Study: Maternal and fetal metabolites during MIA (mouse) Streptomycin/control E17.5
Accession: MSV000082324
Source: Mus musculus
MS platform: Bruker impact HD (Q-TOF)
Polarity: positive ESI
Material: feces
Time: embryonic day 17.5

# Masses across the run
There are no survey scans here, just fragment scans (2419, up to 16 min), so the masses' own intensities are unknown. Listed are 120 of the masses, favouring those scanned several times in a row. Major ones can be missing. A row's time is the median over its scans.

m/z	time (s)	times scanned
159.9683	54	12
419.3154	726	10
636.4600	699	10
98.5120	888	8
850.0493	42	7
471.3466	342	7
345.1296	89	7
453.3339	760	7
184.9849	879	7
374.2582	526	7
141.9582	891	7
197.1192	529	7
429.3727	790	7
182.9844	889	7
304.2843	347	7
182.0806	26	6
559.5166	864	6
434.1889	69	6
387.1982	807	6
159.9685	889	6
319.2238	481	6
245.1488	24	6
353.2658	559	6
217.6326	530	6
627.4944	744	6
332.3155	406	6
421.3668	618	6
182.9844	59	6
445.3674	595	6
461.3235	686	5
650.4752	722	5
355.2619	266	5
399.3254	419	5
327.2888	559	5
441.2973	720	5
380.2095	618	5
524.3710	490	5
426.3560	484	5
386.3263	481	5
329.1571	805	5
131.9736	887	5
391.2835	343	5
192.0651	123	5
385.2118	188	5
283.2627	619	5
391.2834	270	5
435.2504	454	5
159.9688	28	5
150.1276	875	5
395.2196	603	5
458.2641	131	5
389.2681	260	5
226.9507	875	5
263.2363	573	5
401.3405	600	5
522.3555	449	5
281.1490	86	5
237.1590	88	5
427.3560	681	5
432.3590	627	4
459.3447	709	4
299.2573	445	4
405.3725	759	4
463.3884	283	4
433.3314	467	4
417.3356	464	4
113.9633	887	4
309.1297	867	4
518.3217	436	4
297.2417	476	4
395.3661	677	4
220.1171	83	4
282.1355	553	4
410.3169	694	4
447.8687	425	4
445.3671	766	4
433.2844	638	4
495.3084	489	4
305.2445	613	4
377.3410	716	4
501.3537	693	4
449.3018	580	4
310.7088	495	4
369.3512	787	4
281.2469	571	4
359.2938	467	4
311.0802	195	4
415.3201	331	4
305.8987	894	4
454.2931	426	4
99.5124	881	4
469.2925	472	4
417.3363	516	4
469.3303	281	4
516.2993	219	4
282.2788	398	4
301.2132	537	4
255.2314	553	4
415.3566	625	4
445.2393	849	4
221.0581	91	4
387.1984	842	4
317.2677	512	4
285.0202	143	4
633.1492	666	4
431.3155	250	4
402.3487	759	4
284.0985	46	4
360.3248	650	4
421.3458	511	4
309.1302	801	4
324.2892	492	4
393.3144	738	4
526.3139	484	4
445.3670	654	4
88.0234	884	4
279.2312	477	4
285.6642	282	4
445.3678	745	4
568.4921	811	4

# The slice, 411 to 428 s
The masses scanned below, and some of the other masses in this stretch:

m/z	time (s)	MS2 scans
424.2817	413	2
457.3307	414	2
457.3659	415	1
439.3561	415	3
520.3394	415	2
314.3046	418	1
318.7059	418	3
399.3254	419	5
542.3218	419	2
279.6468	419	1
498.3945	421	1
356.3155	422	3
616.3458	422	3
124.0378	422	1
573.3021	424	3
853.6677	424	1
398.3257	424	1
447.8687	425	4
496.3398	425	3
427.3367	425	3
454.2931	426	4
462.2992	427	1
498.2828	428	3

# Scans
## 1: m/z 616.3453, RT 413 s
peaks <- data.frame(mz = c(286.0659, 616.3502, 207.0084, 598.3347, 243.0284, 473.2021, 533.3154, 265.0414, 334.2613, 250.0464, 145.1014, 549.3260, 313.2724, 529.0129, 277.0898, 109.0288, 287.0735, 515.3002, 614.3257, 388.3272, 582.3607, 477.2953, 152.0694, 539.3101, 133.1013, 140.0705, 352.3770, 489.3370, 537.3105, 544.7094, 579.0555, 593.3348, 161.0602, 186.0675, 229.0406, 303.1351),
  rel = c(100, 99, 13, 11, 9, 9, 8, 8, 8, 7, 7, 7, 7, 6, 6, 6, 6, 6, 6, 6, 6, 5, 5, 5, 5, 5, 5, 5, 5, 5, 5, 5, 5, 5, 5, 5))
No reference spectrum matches. No formula scored well. Losses from the precursor: H2O to 598.3347. Low-mass fragments fit 145.1014 C11H13+, 140.0705 C7H10NO2+, 133.1013 C10H13+.

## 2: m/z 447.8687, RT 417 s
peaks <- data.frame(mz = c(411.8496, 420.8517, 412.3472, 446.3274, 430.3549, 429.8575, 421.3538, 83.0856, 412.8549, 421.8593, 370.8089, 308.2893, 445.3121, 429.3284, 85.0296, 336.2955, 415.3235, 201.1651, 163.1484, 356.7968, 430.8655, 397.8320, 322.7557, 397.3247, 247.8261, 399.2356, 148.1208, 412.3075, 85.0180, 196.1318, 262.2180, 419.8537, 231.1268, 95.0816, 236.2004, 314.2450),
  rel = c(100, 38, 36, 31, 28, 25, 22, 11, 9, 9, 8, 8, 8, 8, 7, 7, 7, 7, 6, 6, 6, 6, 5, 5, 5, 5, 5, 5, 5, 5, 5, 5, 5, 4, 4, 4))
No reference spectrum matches. No formula scored well. Losses from the precursor: H2O to 429.8575. Low-mass fragments fit 83.0856 C6H11+.

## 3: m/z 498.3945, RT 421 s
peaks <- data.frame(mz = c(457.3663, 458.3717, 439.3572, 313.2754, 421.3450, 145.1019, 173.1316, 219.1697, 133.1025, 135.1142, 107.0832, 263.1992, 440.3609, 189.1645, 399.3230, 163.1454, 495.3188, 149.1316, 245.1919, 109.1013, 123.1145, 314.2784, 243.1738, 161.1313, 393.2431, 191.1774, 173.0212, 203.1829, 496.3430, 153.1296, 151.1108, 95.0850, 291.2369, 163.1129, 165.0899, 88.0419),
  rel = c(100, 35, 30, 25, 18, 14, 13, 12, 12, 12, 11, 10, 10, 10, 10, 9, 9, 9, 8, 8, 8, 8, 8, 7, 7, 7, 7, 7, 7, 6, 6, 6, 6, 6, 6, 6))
Ion formula probably C32H52NO3+. This scan alone may not settle the call.
Fragment ions: m/z 95.0850 C7H11+; m/z 109.1013 C8H13+; m/z 149.1316 C11H17+; m/z 151.1108 C10H15O+; m/z 161.1313 C12H17+; m/z 165.0899 C10H13O2+; m/z 173.1316 C13H17+; m/z 243.1738 C17H23O+; m/z 263.1992 C17H27O2+; m/z 313.2754 C22H35N+•; m/z 421.3450 C30H45O+ (C2H7NO2 lost); m/z 439.3572 C30H47O2+ (C2H5NO lost); m/z 457.3663 C30H49O3+ (C2H3N lost)

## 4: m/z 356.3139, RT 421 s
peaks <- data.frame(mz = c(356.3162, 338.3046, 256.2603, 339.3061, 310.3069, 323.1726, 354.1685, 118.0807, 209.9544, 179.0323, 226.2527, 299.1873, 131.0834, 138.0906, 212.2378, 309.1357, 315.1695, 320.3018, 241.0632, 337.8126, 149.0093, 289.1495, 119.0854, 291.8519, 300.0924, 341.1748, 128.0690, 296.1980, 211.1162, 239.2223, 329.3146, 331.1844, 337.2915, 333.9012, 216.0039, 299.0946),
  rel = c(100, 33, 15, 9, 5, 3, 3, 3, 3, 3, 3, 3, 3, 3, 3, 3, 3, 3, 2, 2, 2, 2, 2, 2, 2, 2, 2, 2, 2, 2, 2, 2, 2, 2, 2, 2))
Ion formula probably C21H42NO3+. This scan alone may not settle the call.
Fragment ions: m/z 119.0854 C9H11+; m/z 138.0906 C8H12NO+; m/z 226.2527 C15H32N+; m/z 338.3046 C21H40NO2+ (H2O lost); m/z 356.3162 precursor

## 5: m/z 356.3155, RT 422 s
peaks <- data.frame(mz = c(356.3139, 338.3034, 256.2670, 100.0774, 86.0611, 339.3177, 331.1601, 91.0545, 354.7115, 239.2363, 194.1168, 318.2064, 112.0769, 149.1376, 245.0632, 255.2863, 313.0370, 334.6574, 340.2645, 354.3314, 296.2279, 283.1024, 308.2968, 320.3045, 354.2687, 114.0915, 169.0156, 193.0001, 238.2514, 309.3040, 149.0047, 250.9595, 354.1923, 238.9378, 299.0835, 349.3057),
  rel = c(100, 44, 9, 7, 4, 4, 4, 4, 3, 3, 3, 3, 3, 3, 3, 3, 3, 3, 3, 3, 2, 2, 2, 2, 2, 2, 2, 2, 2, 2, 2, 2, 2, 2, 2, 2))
Likely formula C21H41NO3 ([M+H]+, ion C21H42NO3+).
Fragment ions: m/z 91.0545 C7H7+; m/z 114.0915 C6H12NO+; m/z 238.2514 C16H32N+; m/z 239.2363 C16H31O+; m/z 338.3034 C21H40NO2+ (H2O lost); m/z 356.3139 precursor

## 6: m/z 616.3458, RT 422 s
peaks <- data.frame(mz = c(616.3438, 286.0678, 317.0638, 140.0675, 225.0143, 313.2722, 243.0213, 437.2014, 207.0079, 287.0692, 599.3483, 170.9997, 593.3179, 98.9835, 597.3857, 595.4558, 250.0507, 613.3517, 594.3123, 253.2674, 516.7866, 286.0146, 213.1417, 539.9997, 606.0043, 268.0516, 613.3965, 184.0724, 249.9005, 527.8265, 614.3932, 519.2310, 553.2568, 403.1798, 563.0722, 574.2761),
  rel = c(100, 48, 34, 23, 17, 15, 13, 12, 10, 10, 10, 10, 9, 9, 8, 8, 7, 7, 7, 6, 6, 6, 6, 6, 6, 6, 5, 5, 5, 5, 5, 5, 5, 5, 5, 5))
Ion formula probably C27H55NO12P+. This scan alone may not settle the call.

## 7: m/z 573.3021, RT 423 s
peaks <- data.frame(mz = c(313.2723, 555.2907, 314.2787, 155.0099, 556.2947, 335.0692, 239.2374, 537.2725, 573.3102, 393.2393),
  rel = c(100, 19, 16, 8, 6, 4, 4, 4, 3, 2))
Likely the lipid LPI 16:0 (C25H49O12P, [M+H]+).
Fragment ions: m/z 155.0099 C3H8O5P+; m/z 313.2723 C19H37O3+; m/z 555.2907 C25H48O11P+ (H2O lost)

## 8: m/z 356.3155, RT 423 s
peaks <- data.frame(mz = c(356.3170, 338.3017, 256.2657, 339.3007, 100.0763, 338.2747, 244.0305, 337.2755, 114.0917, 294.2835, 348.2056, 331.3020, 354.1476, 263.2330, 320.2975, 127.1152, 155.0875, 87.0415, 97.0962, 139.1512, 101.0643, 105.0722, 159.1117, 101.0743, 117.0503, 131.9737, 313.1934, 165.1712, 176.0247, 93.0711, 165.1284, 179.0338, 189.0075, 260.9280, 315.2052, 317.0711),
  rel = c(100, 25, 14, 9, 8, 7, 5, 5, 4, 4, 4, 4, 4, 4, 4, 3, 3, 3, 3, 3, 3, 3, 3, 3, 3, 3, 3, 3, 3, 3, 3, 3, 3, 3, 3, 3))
Ion formula probably C21H42NO3+.

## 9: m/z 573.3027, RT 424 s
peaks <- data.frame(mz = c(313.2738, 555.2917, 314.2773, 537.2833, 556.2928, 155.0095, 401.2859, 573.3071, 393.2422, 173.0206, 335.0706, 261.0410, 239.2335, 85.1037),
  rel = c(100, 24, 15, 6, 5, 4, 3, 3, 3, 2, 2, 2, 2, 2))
A weak lead: LPI 16:0, C25H49O12P, [M+H]+. This scan alone may not settle the call.
Fragment ions: m/z 313.2738 C19H37O3+; m/z 555.2917 C25H48O11P+ (H2O lost); m/z 573.3071 precursor

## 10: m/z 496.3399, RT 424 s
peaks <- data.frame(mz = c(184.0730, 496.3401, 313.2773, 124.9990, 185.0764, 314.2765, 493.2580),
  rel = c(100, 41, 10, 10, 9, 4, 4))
Composition C24H51NO7P+; not identified further. This scan alone may not settle the call.
Fragment ions: m/z 124.9990 C2H6O4P+; m/z 184.0730 C5H15NO4P+; m/z 496.3401 precursor

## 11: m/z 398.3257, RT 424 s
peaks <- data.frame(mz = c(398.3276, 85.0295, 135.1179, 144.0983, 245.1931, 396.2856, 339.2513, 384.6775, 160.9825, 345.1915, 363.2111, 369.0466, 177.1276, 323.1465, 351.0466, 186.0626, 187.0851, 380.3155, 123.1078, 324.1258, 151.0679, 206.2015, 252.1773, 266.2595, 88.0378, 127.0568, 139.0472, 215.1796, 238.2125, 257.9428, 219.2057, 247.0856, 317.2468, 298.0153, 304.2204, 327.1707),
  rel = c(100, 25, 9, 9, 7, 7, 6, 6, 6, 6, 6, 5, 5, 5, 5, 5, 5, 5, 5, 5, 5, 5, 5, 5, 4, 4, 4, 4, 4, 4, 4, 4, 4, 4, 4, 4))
Ion formula probably C23H44NO4+.

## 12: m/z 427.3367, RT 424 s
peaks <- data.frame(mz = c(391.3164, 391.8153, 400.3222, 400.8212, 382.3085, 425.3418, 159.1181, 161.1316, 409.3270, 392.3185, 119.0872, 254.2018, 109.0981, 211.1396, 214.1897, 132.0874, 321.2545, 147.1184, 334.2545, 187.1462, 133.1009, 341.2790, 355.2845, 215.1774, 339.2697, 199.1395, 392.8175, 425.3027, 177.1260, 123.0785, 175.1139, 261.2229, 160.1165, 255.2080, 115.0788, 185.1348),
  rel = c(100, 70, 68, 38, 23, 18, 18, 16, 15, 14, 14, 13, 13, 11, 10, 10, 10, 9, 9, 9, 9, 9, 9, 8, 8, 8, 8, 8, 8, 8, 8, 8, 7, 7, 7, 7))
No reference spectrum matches. No formula scored well. Losses from the precursor: 2 H2O to 391.3164. Low-mass fragments fit 161.1316 C12H17+, 133.1009 C10H13+.

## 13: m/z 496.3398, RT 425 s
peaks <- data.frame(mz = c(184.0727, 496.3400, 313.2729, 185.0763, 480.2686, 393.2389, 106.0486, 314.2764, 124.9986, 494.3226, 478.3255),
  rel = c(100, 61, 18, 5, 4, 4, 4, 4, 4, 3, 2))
Composition C24H51NO7P+; not identified further. Likely class: Glycerophospholipids.
Fragment ions: m/z 184.0727 C5H15NO4P+; m/z 313.2729 C19H37O3+; m/z 393.2389 C19H38O6P+; m/z 496.3400 precursor

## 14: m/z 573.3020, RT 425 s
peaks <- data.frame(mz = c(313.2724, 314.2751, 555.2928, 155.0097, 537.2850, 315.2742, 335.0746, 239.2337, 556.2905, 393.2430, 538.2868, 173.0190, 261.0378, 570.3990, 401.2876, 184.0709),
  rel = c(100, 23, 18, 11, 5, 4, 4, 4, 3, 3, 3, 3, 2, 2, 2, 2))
A weak lead: LPI 16:0, C25H49O12P, [M+H]+. This scan alone may not settle the call.
Fragment ions: m/z 155.0097 C3H8O5P+; m/z 313.2724 C19H37O3+; m/z 555.2928 C25H48O11P+ (H2O lost)

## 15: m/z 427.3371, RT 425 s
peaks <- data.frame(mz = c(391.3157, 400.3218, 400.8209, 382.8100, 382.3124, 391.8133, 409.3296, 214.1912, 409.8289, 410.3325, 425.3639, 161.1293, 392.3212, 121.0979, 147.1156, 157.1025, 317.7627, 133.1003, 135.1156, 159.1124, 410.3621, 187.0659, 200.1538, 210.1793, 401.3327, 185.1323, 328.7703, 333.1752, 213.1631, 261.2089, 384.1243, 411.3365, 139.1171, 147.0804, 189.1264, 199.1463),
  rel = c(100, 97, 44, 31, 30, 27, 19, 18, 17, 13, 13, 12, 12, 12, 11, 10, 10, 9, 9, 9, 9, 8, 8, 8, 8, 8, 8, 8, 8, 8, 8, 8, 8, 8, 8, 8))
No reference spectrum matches. No formula scored well. Losses from the precursor: 2 H2O to 391.3157. Low-mass fragments fit 159.1124 C7H15N2O2+, 133.1003 C10H13+.

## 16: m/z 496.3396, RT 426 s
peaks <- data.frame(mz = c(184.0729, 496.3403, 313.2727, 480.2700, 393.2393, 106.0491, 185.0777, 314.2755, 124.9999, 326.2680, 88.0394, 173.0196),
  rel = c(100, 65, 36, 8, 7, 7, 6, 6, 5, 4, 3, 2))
Composition C24H51NO7P+; not identified further.
Fragment ions: m/z 106.0491 C3H8NO3+; m/z 124.9999 C2H6O4P+; m/z 184.0729 C5H15NO4P+; m/z 313.2727 C19H37O3+; m/z 393.2393 C19H38O6P+; m/z 496.3403 precursor

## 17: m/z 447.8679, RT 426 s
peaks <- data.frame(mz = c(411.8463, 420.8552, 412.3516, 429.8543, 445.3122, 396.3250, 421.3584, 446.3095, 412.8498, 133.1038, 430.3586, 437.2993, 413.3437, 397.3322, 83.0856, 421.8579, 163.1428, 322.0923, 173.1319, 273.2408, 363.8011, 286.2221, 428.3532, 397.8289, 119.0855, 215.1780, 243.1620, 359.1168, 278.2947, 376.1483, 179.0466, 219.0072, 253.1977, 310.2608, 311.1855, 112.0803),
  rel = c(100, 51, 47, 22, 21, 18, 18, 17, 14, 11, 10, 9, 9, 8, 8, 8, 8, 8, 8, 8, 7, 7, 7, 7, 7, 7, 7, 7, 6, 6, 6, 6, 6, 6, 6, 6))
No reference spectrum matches. No formula scored well. Losses from the precursor: 2 H2O to 411.8463. Low-mass fragments fit 173.1319 C13H17+, 119.0855 C9H11+, 83.0856 C6H11+.

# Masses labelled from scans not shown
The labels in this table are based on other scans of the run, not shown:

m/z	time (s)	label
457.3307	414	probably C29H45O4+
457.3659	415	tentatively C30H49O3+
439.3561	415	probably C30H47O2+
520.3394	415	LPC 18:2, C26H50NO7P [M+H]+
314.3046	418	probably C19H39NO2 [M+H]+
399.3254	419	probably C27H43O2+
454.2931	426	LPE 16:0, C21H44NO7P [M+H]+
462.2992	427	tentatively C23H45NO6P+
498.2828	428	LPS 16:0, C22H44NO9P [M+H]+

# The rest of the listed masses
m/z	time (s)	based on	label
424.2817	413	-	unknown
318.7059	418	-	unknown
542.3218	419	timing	probably [M+Na]+ of the molecule that gives 520.3394 (LPC 18:2)
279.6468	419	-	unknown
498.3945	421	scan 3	tentatively C32H52NO3+
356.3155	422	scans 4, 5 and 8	probably C21H41NO3 [M+H]+
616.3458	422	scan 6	tentatively C27H55NO12P+
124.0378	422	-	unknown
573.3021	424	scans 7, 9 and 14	likely LPI 16:0, C25H49O12P [M+H]+
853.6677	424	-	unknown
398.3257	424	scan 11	tentatively C23H44NO4+
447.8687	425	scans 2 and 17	unknown
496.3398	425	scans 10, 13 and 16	probably C24H51NO7P+
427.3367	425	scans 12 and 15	unknown

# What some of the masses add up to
- At 415 s, 2 masses probably come from one molecule, LPC 18:2 (C26H50NO7P): 520.3394 [M+H]+ and 542.3218 [M+Na]+.